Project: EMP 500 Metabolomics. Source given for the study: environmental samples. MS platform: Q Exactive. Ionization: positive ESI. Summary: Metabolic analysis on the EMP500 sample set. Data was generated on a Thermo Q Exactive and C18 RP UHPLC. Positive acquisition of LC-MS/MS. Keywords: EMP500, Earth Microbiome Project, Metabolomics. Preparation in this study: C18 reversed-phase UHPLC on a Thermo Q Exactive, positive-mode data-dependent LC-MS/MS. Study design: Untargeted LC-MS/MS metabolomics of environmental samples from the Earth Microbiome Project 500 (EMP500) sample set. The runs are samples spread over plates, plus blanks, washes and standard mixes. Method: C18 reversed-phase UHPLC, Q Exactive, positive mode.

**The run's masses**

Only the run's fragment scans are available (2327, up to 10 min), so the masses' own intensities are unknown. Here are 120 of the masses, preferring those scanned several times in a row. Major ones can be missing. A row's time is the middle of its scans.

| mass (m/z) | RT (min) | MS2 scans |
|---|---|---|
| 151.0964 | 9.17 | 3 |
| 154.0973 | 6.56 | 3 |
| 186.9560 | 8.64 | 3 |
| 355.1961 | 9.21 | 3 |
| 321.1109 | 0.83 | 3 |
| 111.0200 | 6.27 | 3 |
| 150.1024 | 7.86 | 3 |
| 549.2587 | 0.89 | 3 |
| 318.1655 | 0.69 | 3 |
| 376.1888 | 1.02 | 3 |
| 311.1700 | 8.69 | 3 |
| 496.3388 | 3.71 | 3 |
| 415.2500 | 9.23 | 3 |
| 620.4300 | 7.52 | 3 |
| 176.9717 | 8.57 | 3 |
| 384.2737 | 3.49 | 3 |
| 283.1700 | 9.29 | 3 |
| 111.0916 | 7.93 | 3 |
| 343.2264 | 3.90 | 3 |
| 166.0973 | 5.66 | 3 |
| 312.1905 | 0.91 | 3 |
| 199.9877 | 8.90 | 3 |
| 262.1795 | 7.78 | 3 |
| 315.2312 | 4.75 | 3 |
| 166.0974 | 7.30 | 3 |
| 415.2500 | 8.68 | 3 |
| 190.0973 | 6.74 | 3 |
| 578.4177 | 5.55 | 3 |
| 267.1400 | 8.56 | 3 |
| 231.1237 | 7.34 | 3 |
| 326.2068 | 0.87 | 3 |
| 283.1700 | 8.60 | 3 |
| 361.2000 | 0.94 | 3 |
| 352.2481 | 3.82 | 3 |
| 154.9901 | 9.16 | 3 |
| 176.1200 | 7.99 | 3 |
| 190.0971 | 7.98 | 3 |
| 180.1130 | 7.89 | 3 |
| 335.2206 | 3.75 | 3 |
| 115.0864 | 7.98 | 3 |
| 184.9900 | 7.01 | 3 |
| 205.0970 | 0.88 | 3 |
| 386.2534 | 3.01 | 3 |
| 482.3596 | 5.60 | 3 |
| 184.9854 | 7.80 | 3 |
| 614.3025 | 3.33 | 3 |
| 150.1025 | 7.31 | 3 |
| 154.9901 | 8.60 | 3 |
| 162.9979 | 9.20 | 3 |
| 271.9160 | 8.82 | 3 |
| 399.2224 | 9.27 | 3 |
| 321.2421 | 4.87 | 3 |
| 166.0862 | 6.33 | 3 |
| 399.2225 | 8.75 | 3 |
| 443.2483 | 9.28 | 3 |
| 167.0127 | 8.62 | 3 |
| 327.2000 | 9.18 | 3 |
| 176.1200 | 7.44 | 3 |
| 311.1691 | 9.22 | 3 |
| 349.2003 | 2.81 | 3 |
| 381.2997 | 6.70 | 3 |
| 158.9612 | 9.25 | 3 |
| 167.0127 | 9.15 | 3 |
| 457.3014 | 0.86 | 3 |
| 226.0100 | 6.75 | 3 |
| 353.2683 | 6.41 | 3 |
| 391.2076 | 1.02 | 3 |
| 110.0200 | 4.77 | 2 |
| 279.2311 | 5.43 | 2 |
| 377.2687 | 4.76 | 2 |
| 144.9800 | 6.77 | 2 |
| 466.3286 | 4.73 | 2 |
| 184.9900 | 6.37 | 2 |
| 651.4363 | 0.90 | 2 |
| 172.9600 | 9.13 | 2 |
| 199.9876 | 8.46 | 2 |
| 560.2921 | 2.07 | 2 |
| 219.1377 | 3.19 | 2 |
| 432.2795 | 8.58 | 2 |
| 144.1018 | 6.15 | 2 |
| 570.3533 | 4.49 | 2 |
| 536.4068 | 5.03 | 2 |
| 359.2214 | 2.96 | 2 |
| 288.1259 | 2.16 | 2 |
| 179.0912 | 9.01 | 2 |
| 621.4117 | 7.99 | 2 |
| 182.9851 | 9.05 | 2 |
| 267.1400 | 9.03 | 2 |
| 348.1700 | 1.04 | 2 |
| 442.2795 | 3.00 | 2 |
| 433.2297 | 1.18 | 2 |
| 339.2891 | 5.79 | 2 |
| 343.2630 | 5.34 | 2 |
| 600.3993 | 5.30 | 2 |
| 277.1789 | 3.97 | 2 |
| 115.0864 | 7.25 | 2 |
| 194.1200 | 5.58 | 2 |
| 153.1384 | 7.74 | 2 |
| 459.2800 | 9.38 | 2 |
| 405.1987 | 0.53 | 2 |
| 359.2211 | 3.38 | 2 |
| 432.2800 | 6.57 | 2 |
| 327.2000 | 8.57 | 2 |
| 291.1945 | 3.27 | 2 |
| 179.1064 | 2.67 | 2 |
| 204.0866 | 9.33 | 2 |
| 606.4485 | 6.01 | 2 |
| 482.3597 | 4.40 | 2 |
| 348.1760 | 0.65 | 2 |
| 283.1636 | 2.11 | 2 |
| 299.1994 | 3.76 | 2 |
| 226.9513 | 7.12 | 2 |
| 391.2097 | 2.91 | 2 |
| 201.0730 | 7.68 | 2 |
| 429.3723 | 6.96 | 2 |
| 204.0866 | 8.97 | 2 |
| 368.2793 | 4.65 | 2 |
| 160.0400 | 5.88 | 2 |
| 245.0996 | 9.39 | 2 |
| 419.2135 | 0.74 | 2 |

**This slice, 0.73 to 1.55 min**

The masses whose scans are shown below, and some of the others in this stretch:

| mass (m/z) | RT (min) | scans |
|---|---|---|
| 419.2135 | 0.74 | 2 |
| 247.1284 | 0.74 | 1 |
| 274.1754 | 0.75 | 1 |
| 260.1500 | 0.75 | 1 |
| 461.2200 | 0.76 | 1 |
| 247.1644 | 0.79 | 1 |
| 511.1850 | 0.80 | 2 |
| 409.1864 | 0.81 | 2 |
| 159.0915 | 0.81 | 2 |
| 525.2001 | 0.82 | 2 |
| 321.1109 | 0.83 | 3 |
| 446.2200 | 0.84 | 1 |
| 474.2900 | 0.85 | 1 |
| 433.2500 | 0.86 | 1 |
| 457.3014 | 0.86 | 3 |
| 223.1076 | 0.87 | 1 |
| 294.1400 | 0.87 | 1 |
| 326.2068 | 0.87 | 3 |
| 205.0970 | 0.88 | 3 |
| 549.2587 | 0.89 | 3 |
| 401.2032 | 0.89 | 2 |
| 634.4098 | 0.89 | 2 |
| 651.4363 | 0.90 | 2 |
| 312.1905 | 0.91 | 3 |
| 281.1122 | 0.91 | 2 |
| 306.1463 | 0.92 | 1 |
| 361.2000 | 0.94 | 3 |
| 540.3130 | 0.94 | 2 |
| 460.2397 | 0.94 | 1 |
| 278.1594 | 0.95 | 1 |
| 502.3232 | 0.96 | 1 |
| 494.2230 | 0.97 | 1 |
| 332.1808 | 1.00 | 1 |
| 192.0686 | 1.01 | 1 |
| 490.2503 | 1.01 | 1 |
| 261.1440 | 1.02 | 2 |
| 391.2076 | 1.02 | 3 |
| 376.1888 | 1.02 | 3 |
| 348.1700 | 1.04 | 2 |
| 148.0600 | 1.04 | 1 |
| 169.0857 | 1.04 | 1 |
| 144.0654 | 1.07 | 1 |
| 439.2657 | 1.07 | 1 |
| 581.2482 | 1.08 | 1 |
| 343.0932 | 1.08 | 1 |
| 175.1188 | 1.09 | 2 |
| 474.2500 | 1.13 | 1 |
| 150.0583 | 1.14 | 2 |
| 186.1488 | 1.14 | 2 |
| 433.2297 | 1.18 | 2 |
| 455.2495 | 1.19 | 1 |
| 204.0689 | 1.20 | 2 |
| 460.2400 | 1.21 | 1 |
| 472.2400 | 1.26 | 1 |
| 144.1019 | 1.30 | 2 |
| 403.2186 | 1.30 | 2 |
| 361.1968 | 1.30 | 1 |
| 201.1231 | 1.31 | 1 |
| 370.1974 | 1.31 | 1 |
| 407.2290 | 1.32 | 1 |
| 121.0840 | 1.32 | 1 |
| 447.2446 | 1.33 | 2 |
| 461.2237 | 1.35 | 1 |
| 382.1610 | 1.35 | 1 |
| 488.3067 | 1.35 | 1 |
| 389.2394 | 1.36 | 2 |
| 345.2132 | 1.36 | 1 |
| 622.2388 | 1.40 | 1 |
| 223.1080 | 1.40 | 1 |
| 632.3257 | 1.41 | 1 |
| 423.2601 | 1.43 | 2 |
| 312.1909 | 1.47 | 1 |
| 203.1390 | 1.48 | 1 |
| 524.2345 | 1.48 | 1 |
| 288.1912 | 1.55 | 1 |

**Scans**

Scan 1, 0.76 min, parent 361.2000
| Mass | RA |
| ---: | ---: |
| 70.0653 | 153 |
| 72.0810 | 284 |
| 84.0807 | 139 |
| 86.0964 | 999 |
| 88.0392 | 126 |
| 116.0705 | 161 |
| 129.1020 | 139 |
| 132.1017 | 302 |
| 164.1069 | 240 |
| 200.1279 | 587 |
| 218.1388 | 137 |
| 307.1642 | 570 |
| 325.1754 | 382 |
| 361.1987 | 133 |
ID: Low-mass fragments fit 116.0705 C5H10NO2+, 88.0392 C3H6NO2+, 86.0964 C5H12N+, 84.0807 C5H10N+, 72.0810 C4H10N+, 70.0653 C4H8N+. Often a marker: 86.0964 (leucine or isoleucine immonium), 70.0653 (proline immonium); isomers are possible.

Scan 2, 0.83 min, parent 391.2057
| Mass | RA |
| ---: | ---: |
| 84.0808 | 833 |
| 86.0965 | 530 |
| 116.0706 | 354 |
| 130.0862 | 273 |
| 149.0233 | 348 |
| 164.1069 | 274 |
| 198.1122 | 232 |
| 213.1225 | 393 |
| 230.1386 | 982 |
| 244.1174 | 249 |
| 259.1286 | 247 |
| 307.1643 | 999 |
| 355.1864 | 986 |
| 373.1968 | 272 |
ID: Ion C17H31N2O8+, likely [M+H]+ of C17H30N2O8; structure open. This scan alone may not settle the call. (p = 0.77).
Ranked candidates for C17H30N2O8 [M+H]+:
- CC(C)CC(NCC(=O)C(O)C(O)C(O)CO)C(=O)N1CCCC1C(=O)O (in silico) (11%)
- something else (89%)
Peak assignments:
- 373.1968: C17H29N2O7+ (H2O lost)
- 355.1864: C17H27N2O6+ (2 H2O lost)
- 307.1643: C16H23N2O4+
- 259.1286: C11H19N2O5+
- 244.1174: C11H18NO5+
- 230.1386: C11H20NO4+
- 213.1225: C10H17N2O3+
- 198.1122: C10H16NO3+
- 164.1069: C10H14NO+
- 149.0233: C8H5O3+
- 130.0862: C6H12NO2+
- 116.0706: C5H10NO2+
- 86.0965: C5H12N+
- 84.0808: C5H10N+

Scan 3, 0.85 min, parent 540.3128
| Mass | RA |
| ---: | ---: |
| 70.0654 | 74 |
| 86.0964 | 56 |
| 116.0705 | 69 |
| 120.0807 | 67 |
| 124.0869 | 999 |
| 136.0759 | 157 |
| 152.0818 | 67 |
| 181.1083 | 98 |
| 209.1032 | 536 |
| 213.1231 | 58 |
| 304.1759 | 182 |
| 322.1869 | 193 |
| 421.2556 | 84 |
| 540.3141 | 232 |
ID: Ion C24H42N7O7+, likely [M+H]+ of C24H41N7O7; structure open. (p = 0.89).
Peak assignments:
- 540.3141: C24H42N7O7+ precursor
- 421.2556: C20H33N6O4+
- 213.1231: C10H17N2O3+
- 209.1032: C9H13N4O2+
- 181.1083: C8H13N4O+
- 152.0818: C7H10N3O+
- 136.0759: C8H10NO+
- 124.0869: C6H10N3+
- 120.0807: C8H10N+
- 116.0705: C5H10NO2+
- 86.0964: C5H12N+
- 70.0654: C4H8N+

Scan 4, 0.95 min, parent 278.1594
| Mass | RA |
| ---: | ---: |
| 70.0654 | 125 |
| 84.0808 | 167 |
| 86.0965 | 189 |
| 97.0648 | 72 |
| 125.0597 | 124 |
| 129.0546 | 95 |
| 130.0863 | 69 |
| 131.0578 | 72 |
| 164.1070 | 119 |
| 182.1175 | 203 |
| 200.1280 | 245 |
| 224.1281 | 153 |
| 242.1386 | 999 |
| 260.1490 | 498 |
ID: Ion C12H24NO6+, likely [M+H]+ of C12H23NO6; structure open. (p = 0.91).
Peak assignments:
- 260.1490: C12H22NO5+ (H2O lost)
- 242.1386: C12H20NO4+ (2 H2O lost)
- 224.1281: C12H18NO3+ (3 H2O lost)
- 200.1280: C10H18NO3+ (C2H6O3 lost)
- 182.1175: C10H16NO2+
- 164.1070: C10H14NO+
- 130.0863: C6H12NO2+
- 129.0546: C6H9O3+
- 125.0597: C7H9O2+
- 97.0648: C6H9O+
- 86.0965: C5H12N+
- 84.0808: C5H10N+
- 70.0654: C4H8N+

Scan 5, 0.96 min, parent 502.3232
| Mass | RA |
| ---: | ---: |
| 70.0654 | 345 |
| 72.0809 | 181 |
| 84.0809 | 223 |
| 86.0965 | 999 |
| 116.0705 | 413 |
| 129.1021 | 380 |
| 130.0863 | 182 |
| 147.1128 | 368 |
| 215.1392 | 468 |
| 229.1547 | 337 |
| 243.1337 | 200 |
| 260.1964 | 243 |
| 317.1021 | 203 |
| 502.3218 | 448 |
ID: Ion C23H44N5O7+, likely [M+H]+ of C23H43N5O7; structure open. (p = 0.95).
Peak assignments:
- 502.3218: C23H44N5O7+ precursor
- 260.1964: C12H26N3O3+
- 243.1337: C11H19N2O4+
- 229.1547: C11H21N2O3+
- 215.1392: C10H19N2O3+
- 147.1128: C6H15N2O2+
- 130.0863: C6H12NO2+
- 129.1021: C6H13N2O+
- 116.0705: C5H10NO2+
- 86.0965: C5H12N+
- 84.0809: C5H10N+
- 72.0809: C4H10N+
- 70.0654: C4H8N+

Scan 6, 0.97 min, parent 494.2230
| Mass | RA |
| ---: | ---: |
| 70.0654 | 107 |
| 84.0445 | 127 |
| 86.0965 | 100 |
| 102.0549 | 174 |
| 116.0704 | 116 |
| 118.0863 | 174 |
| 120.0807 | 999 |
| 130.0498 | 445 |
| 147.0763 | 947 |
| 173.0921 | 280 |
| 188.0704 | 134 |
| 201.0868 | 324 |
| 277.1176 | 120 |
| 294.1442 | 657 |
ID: Ion C22H32N5O8+, likely [M+H]+ of C22H31N5O8; structure open. (p = 0.95).
Peak assignments:
- 294.1442: C14H20N3O4+
- 277.1176: C14H17N2O4+
- 201.0868: C8H13N2O4+
- 188.0704: C11H10NO2+
- 173.0921: C7H13N2O3+
- 147.0763: C5H11N2O3+
- 130.0498: C5H8NO3+
- 120.0807: C8H10N+
- 118.0863: C5H12NO2+
- 116.0704: C5H10NO2+
- 102.0549: C4H8NO2+
- 86.0965: C5H12N+
- 84.0445: C4H6NO+
- 70.0654: C4H8N+

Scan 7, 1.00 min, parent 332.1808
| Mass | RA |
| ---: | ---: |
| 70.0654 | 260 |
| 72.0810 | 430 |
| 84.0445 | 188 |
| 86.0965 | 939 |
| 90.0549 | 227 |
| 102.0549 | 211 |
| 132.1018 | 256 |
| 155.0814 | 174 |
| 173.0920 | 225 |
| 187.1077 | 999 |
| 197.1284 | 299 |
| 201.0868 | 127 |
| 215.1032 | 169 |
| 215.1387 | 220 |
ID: Ion C14H26N3O6+, likely [M+H]+ of C14H25N3O6; structure open. (p = 0.97).
Ranked candidates for C14H25N3O6 [M+H]+:
- Asp-Val-Val, CC(C)C(NC(=O)C(NC(=O)C(N)CC(=O)O)C(C)C)C(=O)O (14%)
- something else (86%)
Peak assignments:
- 215.1387: C10H19N2O3+
- 215.1032: C9H15N2O4+
- 201.0868: C8H13N2O4+
- 197.1284: C10H17N2O2+
- 187.1077: C8H15N2O3+
- 173.0920: C7H13N2O3+
- 155.0814: C7H11N2O2+
- 132.1018: C6H14NO2+
- 102.0549: C4H8NO2+
- 90.0549: C3H8NO2+
- 86.0965: C5H12N+
- 84.0445: C4H6NO+
- 72.0810: C4H10N+
- 70.0654: C4H8N+

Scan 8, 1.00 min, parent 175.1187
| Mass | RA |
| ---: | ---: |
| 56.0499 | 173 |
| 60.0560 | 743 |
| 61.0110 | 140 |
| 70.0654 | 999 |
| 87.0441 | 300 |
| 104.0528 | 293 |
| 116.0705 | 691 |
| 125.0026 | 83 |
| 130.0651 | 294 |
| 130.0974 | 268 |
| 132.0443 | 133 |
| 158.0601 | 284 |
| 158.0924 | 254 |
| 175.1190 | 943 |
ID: Ion formula C6H15N4O2+; adduct and structure open. (p = 1.00).
Peak assignments:
- 175.1190: C6H15N4O2+ precursor
- 158.0924: C6H12N3O2+ (NH3 lost)
- 130.0974: C5H12N3O+ (CH3NO lost)
- 116.0705: C5H10NO2+ (CH5N3 lost)
- 87.0441: C4H7O2+ (C2H8N4 lost)
- 70.0654: C4H8N+
- 56.0499: C3H6N+

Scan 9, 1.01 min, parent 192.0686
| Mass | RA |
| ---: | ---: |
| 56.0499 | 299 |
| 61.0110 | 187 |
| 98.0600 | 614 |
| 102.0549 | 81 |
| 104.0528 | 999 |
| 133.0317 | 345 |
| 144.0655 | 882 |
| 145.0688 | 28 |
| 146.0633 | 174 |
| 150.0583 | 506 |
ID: Level 2: N-acetyl-dl-methionine | C7H13NO3S | [M+H]+ | CSCCC(NC(C)=O)C(=O)O The isomer CCCC(=O)NC(CS)C(=O)O fits about as well.
Peak assignments:
- 150.0583: C5H12NO2S+ (C2H2O lost)
- 146.0633: C6H12NOS+ (CH2O2 lost)
- 144.0655: C6H10NO3+ (CH4S lost)
- 133.0317: C5H9O2S+ (C2H5NO lost)
- 104.0528: C4H10NS+ (C3H4O3 lost)
- 102.0549: C4H8NO2+ (C3H6OS lost)
- 98.0600: C5H8NO+ (C2H6O2S lost)
- 61.0110: C2H5S+
- 56.0499: C3H6N+

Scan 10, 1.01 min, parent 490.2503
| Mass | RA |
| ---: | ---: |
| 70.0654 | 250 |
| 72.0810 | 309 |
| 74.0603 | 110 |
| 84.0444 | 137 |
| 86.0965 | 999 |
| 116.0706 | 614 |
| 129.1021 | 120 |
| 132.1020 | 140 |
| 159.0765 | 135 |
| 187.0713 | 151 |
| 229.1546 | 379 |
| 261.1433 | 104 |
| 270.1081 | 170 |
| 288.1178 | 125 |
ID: Ion C20H36N5O9+, likely [M+H]+ of C20H35N5O9; structure open. (p = 0.89). Likely class: Polypeptides. This scan alone may not settle the call.
Peak assignments:
- 288.1178: C11H18N3O6+
- 270.1081: C11H16N3O5+
- 261.1433: C11H21N2O5+
- 229.1546: C11H21N2O3+
- 187.0713: C7H11N2O4+
- 159.0765: C6H11N2O3+
- 132.1020: C6H14NO2+
- 129.1021: C6H13N2O+
- 116.0706: C5H10NO2+
- 86.0965: C5H12N+
- 84.0444: C4H6NO+
- 74.0603: C3H8NO+
- 72.0810: C4H10N+
- 70.0654: C4H8N+

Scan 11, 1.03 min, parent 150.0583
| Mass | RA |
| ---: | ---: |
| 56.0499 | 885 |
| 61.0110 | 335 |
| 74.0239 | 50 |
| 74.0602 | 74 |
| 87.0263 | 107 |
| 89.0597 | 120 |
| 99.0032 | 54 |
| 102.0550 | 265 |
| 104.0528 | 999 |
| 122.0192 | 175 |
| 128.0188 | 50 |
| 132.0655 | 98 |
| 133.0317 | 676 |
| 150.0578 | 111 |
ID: Neutral formula C5H11NO2S ([M+H]+); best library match Methionine, SMILES CSCCC(N)C(=O)O. Regioisomers cannot be ruled out by MS2.
Peak assignments:
- 150.0578: C5H12NO2S+ precursor
- 133.0317: C5H9O2S+ (NH3 lost)
- 104.0528: C4H10NS+ (CH2O2 lost)
- 102.0550: C4H8NO2+ (CH4S lost)
- 87.0263: C4H7S+ (CH5NO2 lost)
- 74.0602: C3H8NO+ (C2H4OS lost)
- 74.0239: C2H4NO2+ (C3H8S lost)
- 61.0110: C2H5S+ (C3H7NO2 lost)
- 56.0499: C3H6N+ (C2H6O2S lost)

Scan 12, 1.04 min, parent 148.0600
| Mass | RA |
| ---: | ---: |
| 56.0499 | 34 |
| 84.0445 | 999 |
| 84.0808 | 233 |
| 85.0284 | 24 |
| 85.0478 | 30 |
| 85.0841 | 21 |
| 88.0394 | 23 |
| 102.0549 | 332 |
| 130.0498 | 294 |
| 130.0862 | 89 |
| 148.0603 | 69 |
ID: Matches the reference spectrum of glutamic acid. Formula C5H9NO4, ion [M+H]+, structure NC(CCC(=O)O)C(=O)O.
Peak assignments:
- 148.0603: C5H10NO4+ precursor
- 130.0498: C5H8NO3+ (H2O lost)
- 102.0549: C4H8NO2+ (CH2O2 lost)
- 85.0284: C4H5O2+ (CH5NO2 lost)
- 84.0445: C4H6NO+ (CH2O2 + H2O lost)
- 56.0499: C3H6N+ (C2H4O4 lost)

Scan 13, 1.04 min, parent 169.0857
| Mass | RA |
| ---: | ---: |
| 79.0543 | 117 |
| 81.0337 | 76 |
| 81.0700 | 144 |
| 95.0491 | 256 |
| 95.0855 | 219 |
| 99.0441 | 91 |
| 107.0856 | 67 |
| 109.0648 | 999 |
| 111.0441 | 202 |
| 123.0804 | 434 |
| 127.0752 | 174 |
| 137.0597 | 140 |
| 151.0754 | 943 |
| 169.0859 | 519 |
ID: Level 3: related to the [M+H]+ ion of Terrein, CC=CC1=CC(=O)C(O)C1O, with +CH2 (+14.0157 Da). So [M+H]+ of C9H12O3. The scaffold is a hypothesis.
Peak assignments:
- 169.0859: C9H13O3+ precursor
- 151.0754: C9H11O2+ (H2O lost)
- 137.0597: C8H9O2+ (CH4O lost)
- 127.0752: C7H11O2+ (C2H2O lost)
- 123.0804: C8H11O+ (CH2O2 lost)
- 111.0441: C6H7O2+ (C3H6O lost)
- 109.0648: C7H9O+ (C2H4O2 lost)
- 107.0856: C8H11+ (CH2O3 lost)
- 95.0855: C7H11+ (C2H2O3 lost)
- 95.0491: C6H7O+ (C3H6O2 lost)
- 81.0700: C6H9+ (C3H4O3 lost)
- 79.0543: C6H7+ (C3H6O3 lost)

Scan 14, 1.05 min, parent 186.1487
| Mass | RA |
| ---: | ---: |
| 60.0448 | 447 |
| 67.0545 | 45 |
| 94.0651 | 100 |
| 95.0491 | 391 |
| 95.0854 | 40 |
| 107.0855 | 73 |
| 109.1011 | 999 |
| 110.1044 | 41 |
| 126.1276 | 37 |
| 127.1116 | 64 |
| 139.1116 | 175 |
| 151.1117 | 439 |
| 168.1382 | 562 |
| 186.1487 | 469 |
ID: Ion formula C10H20NO2+; adduct and structure open. May be an in-source fragment. (p = 1.00).
Peak assignments:
- 186.1487: C10H20NO2+ precursor
- 168.1382: C10H18NO+ (H2O lost)
- 151.1117: C10H15O+ (H2O + NH3 lost)
- 139.1116: C9H15O+ (CH5NO lost)
- 127.1116: C8H15O+ (C2H5NO lost)
- 109.1011: C8H13+ (C2H7NO2 lost)
- 107.0855: C8H11+
- 95.0491: C6H7O+
- 94.0651: C6H8N+
- 67.0545: C5H7+
- 60.0448: C2H6NO+

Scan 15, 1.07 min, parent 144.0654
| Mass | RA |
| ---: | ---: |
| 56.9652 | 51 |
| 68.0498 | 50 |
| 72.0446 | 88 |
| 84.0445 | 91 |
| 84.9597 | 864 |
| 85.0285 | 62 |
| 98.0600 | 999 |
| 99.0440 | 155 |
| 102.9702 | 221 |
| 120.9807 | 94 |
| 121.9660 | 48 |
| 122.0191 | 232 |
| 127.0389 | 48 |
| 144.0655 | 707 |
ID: Ion formula C6H10NO3+; adduct and structure open. May be an in-source fragment.

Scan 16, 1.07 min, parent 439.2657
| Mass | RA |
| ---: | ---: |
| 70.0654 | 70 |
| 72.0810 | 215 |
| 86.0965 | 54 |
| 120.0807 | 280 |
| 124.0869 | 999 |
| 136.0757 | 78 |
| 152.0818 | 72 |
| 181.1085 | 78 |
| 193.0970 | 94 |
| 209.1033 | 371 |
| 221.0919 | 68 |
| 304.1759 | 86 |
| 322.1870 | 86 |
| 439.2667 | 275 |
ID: Ion C20H35N6O5+, likely [M+H]+ of C20H34N6O5; structure open. (p = 0.94).
Peak assignments:
- 439.2667: C20H35N6O5+ precursor
- 322.1870: C15H24N5O3+
- 304.1759: C15H22N5O2+
- 221.0919: C11H13N2O3+
- 209.1033: C9H13N4O2+
- 193.0970: C10H13N2O2+
- 181.1085: C8H13N4O+
- 152.0818: C7H10N3O+
- 136.0757: C8H10NO+
- 124.0869: C6H10N3+
- 120.0807: C8H10N+
- 86.0965: C5H12N+
- 72.0810: C4H10N+
- 70.0654: C4H8N+

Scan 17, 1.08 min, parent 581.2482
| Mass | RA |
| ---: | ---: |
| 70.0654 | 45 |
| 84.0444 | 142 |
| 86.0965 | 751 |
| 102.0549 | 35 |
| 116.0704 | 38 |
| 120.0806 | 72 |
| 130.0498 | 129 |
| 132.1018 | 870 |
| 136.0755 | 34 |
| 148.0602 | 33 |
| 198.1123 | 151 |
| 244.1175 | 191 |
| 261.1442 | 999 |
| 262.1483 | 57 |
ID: Tentative formulas, best first: C31H37N2O9+ 0.13. Low-mass fragments fit 132.1018 C6H14NO2+, 130.0498 C5H8NO3+, 120.0806 C8H10N+, 86.0965 C5H12N+, 84.0444 C4H6NO+. Often a marker: 86.0965 (leucine or isoleucine immonium); isomers are possible.

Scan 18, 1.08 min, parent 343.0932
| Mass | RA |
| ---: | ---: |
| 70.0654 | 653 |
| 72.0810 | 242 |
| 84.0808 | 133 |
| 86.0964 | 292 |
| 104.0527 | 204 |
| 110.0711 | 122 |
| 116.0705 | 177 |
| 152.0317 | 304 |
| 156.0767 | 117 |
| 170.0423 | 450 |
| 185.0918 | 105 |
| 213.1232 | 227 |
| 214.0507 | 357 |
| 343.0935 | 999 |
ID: Ion C12H20N2NaO6S+, likely [M+Na]+ of C12H20N2O6S; structure open. This ion alone may not settle the call. (p = 0.79).
Peak assignments:
- 343.0935: C12H20N2NaO6S+ precursor
- 214.0507: C7H13NNaO3S+
- 213.1232: C10H17N2O3+
- 185.0918: C8H13N2O3+
- 170.0423: C5H9NNaO4+
- 152.0317: C5H7NNaO3+
- 116.0705: C5H10NO2+
- 104.0527: C4H10NS+
- 86.0964: C5H12N+
- 84.0808: C5H10N+
- 72.0810: C4H10N+
- 70.0654: C4H8N+

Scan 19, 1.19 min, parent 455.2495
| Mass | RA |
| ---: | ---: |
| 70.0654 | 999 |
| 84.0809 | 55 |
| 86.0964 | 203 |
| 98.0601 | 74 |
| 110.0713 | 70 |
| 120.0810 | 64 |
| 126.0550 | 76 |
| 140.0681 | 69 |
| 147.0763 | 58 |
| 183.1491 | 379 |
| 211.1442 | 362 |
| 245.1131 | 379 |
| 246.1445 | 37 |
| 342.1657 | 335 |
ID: Ion C21H35N4O7+, likely [M+H]+ of C21H34N4O7; structure open. (p = 0.98).
Ranked candidates for C21H34N4O7 [M+H]+:
- CC(C)CC(N)C(=O)N1CCCC1C(=O)N1CCCC1C(=O)NC(CCC(=O)O)C(=O)O (in silico) (9%)
- CCC(C)C(N)C(=O)N1CCCC1C(=O)N1CCCC1C(=O)NC(CCC(=O)O)C(=O)O (in silico) (9%)
- something else (82%)
Peak assignments:
- 342.1657: C15H24N3O6+
- 245.1131: C10H17N2O5+
- 211.1442: C11H19N2O2+
- 183.1491: C10H19N2O+
- 147.0763: C5H11N2O3+
- 126.0550: C6H8NO2+
- 120.0810: C8H10N+
- 110.0713: C5H8N3+
- 98.0601: C5H8NO+
- 86.0964: C5H12N+
- 84.0809: C5H10N+
- 70.0654: C4H8N+

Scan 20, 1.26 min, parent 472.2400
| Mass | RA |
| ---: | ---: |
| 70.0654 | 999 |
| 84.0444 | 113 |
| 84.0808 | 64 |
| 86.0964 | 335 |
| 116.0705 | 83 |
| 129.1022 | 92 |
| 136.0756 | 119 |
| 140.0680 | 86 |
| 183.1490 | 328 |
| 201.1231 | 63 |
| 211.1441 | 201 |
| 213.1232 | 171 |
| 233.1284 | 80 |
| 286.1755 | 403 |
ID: Ion C20H34N5O8+, likely [M+H]+ of C20H33N5O8; structure open. This scan alone may not settle the call. (p = 0.84).
Peak assignments:
- 286.1755: C13H24N3O4+
- 233.1284: C13H17N2O2+
- 213.1232: C10H17N2O3+
- 211.1441: C11H19N2O2+
- 201.1231: C9H17N2O3+
- 183.1490: C10H19N2O+
- 136.0756: C8H10NO+
- 129.1022: C6H13N2O+
- 116.0705: C5H10NO2+
- 86.0964: C5H12N+
- 84.0808: C5H10N+
- 84.0444: C4H6NO+
- 70.0654: C4H8N+

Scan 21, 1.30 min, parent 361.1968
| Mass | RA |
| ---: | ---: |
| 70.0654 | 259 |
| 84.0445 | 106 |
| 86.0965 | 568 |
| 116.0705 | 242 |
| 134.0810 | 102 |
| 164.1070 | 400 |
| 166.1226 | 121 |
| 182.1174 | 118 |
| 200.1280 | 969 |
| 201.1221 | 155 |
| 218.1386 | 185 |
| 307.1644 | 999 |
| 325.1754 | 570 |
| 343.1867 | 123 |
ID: Ion C16H29N2O7+, likely [M+H]+ of C16H28N2O7; structure open. (p = 0.76).
Peak assignments:
- 343.1867: C16H27N2O6+ (H2O lost)
- 325.1754: C16H25N2O5+ (2 H2O lost)
- 307.1644: C16H23N2O4+ (3 H2O lost)
- 218.1386: C10H20NO4+
- 201.1221: C9H17N2O3+
- 200.1280: C10H18NO3+
- 182.1174: C10H16NO2+
- 166.1226: C10H16NO+
- 164.1070: C10H14NO+
- 134.0810: C5H12NO3+
- 116.0705: C5H10NO2+
- 86.0965: C5H12N+
- 84.0445: C4H6NO+
- 70.0654: C4H8N+

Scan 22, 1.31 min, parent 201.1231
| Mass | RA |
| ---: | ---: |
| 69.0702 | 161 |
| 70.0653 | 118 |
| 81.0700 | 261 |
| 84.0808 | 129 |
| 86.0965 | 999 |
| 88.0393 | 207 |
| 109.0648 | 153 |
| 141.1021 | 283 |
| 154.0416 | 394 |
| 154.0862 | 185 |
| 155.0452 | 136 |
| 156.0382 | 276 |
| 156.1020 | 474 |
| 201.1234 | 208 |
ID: Ion C9H17N2O3+, likely [M+H]+ of C9H16N2O3; structure open. (p = 0.82).
Peak assignments:
- 201.1234: C9H17N2O3+ precursor
- 156.1020: C8H14NO2+ (CH3NO lost)
- 154.0862: C8H12NO2+ (CH5NO lost)
- 141.1021: C7H13N2O+ (C2H4O2 lost)
- 109.0648: C7H9O+ (C2H8N2O2 lost)
- 88.0393: C3H6NO2+
- 86.0965: C5H12N+
- 84.0808: C5H10N+
- 81.0700: C6H9+
- 70.0653: C4H8N+
- 69.0702: C5H9+

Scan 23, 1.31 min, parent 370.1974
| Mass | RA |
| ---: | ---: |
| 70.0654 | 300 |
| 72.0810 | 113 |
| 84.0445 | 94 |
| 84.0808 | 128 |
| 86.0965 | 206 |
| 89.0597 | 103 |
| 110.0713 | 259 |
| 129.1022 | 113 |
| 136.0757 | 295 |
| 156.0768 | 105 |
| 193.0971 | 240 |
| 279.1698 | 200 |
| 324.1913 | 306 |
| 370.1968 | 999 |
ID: Tentative composition C17H28N3O6+. (p = 0.55).
Peak assignments:
- 370.1968: C17H28N3O6+ precursor
- 324.1913: C16H26N3O4+ (CH2O2 lost)
- 279.1698: C15H23N2O3+ (C2H5NO3 lost)
- 193.0971: C10H13N2O2+
- 156.0768: C6H10N3O2+
- 136.0757: C8H10NO+
- 129.1022: C6H13N2O+
- 110.0713: C5H8N3+
- 89.0597: C4H9O2+
- 86.0965: C5H12N+
- 84.0808: C5H10N+
- 84.0445: C4H6NO+
- 72.0810: C4H10N+
- 70.0654: C4H8N+

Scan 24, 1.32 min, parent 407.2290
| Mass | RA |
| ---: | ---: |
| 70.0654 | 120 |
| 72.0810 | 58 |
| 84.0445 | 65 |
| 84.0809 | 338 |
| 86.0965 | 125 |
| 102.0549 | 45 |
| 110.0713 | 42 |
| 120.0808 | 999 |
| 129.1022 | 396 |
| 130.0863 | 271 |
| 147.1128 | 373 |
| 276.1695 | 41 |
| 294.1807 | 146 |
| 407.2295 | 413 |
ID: Ion C20H31N4O5+, likely [M+H]+ of C20H30N4O5; structure open. (p = 0.97).
Ranked candidates for C20H30N4O5 [M+H]+:
- CC(=O)NC(C)C(=O)NC(Cc1ccccc1)C(=O)NC(CCCCN)C(=O)O (in silico) (22%)
- something else (78%)
Peak assignments:
- 407.2295: C20H31N4O5+ precursor
- 294.1807: C15H24N3O3+
- 276.1695: C15H22N3O2+
- 147.1128: C6H15N2O2+
- 130.0863: C6H12NO2+
- 129.1022: C6H13N2O+
- 120.0808: C8H10N+
- 110.0713: C5H8N3+
- 102.0549: C4H8NO2+
- 86.0965: C5H12N+
- 84.0809: C5H10N+
- 84.0445: C4H6NO+
- 72.0810: C4H10N+
- 70.0654: C4H8N+

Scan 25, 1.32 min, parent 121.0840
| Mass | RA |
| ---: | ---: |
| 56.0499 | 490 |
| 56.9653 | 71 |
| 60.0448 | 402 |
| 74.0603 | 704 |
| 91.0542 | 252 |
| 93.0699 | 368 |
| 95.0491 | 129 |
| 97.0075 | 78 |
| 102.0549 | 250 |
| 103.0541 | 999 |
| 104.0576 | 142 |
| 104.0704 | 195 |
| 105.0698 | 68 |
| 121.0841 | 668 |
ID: Tentative composition C8H10N+. The selected precursor is its M+1 isotope peak. (p = 0.79)

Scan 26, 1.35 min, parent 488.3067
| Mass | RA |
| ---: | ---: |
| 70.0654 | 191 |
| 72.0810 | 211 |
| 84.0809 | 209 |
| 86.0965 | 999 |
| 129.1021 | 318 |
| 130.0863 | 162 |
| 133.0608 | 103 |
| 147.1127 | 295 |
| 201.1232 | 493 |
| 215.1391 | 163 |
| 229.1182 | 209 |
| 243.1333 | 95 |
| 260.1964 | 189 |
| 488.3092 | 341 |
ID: Ion formula C22H42N5O7+; adduct and structure open. (p = 1.00).
Peak assignments:
- 488.3092: C22H42N5O7+ precursor
- 260.1964: C12H26N3O3+
- 243.1333: C11H19N2O4+
- 229.1182: C10H17N2O4+
- 215.1391: C10H19N2O3+
- 201.1232: C9H17N2O3+
- 147.1127: C6H15N2O2+
- 133.0608: C4H9N2O3+
- 130.0863: C6H12NO2+
- 129.1021: C6H13N2O+
- 86.0965: C5H12N+
- 84.0809: C5H10N+
- 72.0810: C4H10N+
- 70.0654: C4H8N+

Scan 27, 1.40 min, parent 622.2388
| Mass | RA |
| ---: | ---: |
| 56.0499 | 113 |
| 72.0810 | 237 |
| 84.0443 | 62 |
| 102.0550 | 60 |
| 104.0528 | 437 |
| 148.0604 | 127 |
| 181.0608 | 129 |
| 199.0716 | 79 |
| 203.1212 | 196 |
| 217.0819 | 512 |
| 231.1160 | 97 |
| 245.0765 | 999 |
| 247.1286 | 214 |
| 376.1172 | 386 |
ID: Tentative composition C24H40N5O12S+. (p = 0.53).
Ranked candidates for C24H39N5O12S [M+H]+:
- CCC(C)C(NC(=O)C(CCSC)NC(=O)C(CC(=O)O)NC(=O)CCC(N)C(=O)O)C(=O)NC(CC(=O)O)C(=O)O (in silico) (5%)
- CSCCC(N)C(=O)NC(CCC(=O)O)C(=O)NC(CCC(=O)O)C(=O)NC(C(=O)NC(CC(=O)O)C(=O)O)C(C)C (5%)
- CCC(C)C(NC(=O)C(CC(=O)O)NC(=O)C(CCSC)NC(=O)C(CCC(=O)O)NC(=O)C(N)CC(=O)O)C(=O)O (in silico) (3%)
- something else (87%)
Peak assignments:
- 376.1172: C14H22N3O7S+
- 247.1286: C10H19N2O5+
- 245.0765: C9H13N2O6+
- 217.0819: C8H13N2O5+
- 203.1212: C9H19N2OS+
- 199.0716: C8H11N2O4+
- 181.0608: C8H9N2O3+
- 148.0604: C5H10NO4+
- 104.0528: C4H10NS+
- 102.0550: C4H8NO2+
- 84.0443: C4H6NO+
- 72.0810: C4H10N+
- 56.0499: C3H6N+

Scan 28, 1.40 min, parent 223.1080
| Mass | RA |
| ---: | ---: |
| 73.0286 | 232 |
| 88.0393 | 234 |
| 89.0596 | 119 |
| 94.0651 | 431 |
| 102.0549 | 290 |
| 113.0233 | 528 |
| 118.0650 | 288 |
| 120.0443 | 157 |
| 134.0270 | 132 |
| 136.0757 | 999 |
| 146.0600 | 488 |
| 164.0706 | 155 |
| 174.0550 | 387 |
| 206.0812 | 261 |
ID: Ion C11H15N2O3+, likely [M+H]+ of C11H14N2O3; structure open. (p = 0.95).
Ranked candidates for C11H14N2O3 [M+H]+:
- methyl 2-amino-4-(2-aminophenyl)-4-oxobutanoate, COC(=O)C(N)CC(=O)c1ccccc1N (in silico) (22%)
- something else (78%)
Peak assignments:
- 206.0812: C11H12NO3+ (NH3 lost)
- 174.0550: C10H8NO2+
- 164.0706: C9H10NO2+ (C2H5NO lost)
- 146.0600: C9H8NO+ (C2H7NO2 lost)
- 136.0757: C8H10NO+ (C3H5NO2 lost)
- 120.0443: C7H6NO+
- 118.0650: C8H8N+
- 113.0233: C5H5O3+
- 102.0549: C4H8NO2+
- 94.0651: C6H8N+
- 88.0393: C3H6NO2+
- 73.0286: C3H5O2+

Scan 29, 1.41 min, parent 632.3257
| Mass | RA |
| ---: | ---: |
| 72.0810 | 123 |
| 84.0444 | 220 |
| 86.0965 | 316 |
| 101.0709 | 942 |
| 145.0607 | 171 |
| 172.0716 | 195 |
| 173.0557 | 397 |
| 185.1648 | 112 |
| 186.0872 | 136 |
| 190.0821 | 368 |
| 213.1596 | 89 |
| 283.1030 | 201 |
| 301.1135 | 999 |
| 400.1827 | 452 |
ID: Ion C26H46N7O11+, likely [M+H]+ of C26H45N7O11; structure open. (p = 0.98).
Peak assignments:
- 213.1596: C11H21N2O2+
- 190.0821: C6H12N3O4+
- 186.0872: C7H12N3O3+
- 185.1648: C10H21N2O+
- 173.0557: C6H9N2O4+
- 172.0716: C6H10N3O3+
- 145.0607: C5H9N2O3+
- 101.0709: C4H9N2O+
- 86.0965: C5H12N+
- 84.0444: C4H6NO+
- 72.0810: C4H10N+

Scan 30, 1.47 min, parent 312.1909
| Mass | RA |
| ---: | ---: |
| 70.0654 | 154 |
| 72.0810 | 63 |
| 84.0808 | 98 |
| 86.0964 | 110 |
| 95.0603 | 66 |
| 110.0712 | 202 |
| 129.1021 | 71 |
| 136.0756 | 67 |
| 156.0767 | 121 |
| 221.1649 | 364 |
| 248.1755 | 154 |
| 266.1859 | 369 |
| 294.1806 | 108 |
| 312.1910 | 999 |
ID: Ion C15H26N3O4+, likely [M+H]+ of C15H25N3O4; structure open. (p = 0.95).
Ranked candidates for C15H25N3O4 [M+H]+:
- CCCCCC1OC(O)CC1n1cnc(CC(N)C(=O)O)c1 (19%)
- something else (81%)
Peak assignments:
- 312.1910: C15H26N3O4+ precursor
- 294.1806: C15H24N3O3+ (H2O lost)
- 266.1859: C14H24N3O2+ (CH2O2 lost)
- 248.1755: C14H22N3O+ (CH2O2 + H2O lost)
- 221.1649: C13H21N2O+ (C2H5NO3 lost)
- 156.0767: C6H10N3O2+
- 136.0756: C8H10NO+
- 129.1021: C6H13N2O+
- 110.0712: C5H8N3+
- 95.0603: C5H7N2+
- 86.0964: C5H12N+
- 84.0808: C5H10N+
- 72.0810: C4H10N+
- 70.0654: C4H8N+

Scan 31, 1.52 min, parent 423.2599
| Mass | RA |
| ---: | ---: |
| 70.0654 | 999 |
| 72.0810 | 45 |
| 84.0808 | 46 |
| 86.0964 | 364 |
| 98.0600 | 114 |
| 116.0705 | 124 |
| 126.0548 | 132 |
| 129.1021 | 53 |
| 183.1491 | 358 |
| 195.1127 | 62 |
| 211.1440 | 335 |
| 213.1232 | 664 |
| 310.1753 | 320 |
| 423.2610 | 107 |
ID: Ion C21H35N4O5+, likely [M+H]+ of C21H34N4O5; structure open. (p = 0.99).
Ranked candidates for C21H34N4O5 [M+H]+:
- CC(C)CC(N)C(=O)N1CCCC1C(=O)N1CCCC1C(=O)N1CCCC1C(=O)O (in silico) (12%)
- CCC(C)C(N)C(=O)N1CCCC1C(=O)N1CCCC1C(=O)N1CCCC1C(=O)O (in silico) (9%)
- something else (79%)
Peak assignments:
- 423.2610: C21H35N4O5+ precursor
- 310.1753: C15H24N3O4+
- 213.1232: C10H17N2O3+
- 211.1440: C11H19N2O2+
- 195.1127: C10H15N2O2+
- 183.1491: C10H19N2O+
- 129.1021: C6H13N2O+
- 126.0548: C6H8NO2+
- 116.0705: C5H10NO2+
- 98.0600: C5H8NO+
- 86.0964: C5H12N+
- 84.0808: C5H10N+
- 72.0810: C4H10N+
- 70.0654: C4H8N+

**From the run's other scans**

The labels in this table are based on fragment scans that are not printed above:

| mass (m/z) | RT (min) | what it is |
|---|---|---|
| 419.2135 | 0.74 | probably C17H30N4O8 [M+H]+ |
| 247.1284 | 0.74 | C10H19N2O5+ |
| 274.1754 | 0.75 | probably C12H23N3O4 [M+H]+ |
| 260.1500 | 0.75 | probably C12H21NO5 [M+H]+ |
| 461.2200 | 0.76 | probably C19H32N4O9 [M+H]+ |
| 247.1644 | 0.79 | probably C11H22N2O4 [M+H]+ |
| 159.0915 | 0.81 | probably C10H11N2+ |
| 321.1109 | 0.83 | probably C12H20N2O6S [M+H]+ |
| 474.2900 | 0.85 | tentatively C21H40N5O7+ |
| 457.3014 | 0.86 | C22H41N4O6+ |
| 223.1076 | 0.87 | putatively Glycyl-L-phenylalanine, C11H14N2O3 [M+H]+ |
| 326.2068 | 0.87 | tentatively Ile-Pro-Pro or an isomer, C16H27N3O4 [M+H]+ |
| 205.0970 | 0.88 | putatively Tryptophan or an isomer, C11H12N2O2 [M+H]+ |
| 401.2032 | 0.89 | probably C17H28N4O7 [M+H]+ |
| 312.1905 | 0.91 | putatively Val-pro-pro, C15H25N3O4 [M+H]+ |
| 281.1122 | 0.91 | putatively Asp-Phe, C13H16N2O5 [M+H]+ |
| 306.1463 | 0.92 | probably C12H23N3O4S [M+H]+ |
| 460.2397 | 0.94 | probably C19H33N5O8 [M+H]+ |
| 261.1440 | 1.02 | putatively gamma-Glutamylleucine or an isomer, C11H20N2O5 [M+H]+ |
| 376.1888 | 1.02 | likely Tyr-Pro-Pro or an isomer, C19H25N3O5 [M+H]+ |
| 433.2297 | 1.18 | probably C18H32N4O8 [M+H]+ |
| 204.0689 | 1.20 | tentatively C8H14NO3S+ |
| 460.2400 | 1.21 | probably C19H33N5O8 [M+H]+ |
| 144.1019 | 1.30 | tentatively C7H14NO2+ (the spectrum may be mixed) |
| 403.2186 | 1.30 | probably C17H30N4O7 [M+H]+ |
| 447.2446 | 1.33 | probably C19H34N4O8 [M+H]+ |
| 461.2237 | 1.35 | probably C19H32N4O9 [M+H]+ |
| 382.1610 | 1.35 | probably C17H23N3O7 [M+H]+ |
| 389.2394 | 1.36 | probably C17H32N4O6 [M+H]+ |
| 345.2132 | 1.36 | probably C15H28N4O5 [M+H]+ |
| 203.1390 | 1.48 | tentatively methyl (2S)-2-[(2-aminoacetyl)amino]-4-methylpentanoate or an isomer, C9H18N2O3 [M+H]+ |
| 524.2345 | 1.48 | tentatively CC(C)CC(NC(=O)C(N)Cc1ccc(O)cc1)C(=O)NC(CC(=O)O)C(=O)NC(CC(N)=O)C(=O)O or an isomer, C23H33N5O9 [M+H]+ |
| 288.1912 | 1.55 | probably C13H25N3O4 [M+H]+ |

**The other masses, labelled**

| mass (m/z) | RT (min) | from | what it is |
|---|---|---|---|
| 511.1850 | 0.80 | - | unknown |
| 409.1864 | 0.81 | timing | probably [2M+H]+ of the molecule that gives 205.0970 (putatively Tryptophan or an isomer) |
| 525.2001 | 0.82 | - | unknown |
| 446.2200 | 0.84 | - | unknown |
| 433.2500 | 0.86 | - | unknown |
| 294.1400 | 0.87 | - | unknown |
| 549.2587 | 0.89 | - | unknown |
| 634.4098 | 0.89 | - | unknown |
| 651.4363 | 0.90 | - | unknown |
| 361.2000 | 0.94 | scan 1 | unknown |
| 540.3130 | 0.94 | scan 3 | probably C24H41N7O7 [M+H]+ |
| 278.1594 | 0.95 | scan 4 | probably C12H23NO6 [M+H]+ |
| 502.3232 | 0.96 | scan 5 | probably C23H43N5O7 [M+H]+ |
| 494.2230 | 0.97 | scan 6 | probably C22H31N5O8 [M+H]+ |
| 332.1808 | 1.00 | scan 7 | probably C14H25N3O6 [M+H]+ |
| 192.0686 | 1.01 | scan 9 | putatively N-acetyl-dl-methionine or an isomer, C7H13NO3S [M+H]+ |
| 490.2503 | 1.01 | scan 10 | probably C20H35N5O9 [M+H]+ |
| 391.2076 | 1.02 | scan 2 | probably C17H30N2O8 [M+H]+ |
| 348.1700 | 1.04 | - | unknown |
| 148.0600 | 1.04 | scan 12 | putatively glutamic acid, C5H9NO4 [M+H]+ |
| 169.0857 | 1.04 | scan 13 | probably C9H12O3 [M+H]+ |
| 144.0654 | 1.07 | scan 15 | probably C6H10NO3+ |
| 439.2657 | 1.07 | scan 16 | probably C20H34N6O5 [M+H]+ |
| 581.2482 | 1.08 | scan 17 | unknown |
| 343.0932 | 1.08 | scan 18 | probably C12H20N2O6S [M+Na]+ |
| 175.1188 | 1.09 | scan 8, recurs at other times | C6H15N4O2+ (perhaps background, or a peak's tail) |
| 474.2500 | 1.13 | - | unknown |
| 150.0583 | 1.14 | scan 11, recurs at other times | putatively Methionine, C5H11NO2S [M+H]+ (perhaps background, or a peak's tail) |
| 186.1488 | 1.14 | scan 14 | C10H20NO2+ |
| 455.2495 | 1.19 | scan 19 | probably C21H34N4O7 [M+H]+ |
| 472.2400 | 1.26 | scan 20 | probably C20H33N5O8 [M+H]+ |
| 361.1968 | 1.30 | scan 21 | probably C16H28N2O7 [M+H]+ |
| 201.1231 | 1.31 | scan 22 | probably C9H16N2O3 [M+H]+ |
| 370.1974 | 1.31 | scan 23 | tentatively C17H28N3O6+ |
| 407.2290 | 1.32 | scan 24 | probably C20H30N4O5 [M+H]+ |
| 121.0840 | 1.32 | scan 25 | perhaps an isotope peak of C8H10N+ |
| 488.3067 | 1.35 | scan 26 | C22H42N5O7+ |
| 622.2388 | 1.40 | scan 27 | tentatively C24H40N5O12S+ |
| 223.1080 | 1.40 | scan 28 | probably C11H14N2O3 [M+H]+ |
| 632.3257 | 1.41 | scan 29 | probably C26H45N7O11 [M+H]+ |
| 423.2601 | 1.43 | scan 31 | probably C21H34N4O5 [M+H]+ |
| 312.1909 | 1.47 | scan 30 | probably C15H25N3O4 [M+H]+ |

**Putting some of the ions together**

- At 0.88 min, 2 masses probably come from one molecule, putatively Tryptophan or an isomer (C11H12N2O2): 205.0970 [M+H]+ and 409.1864 [2M+H]+.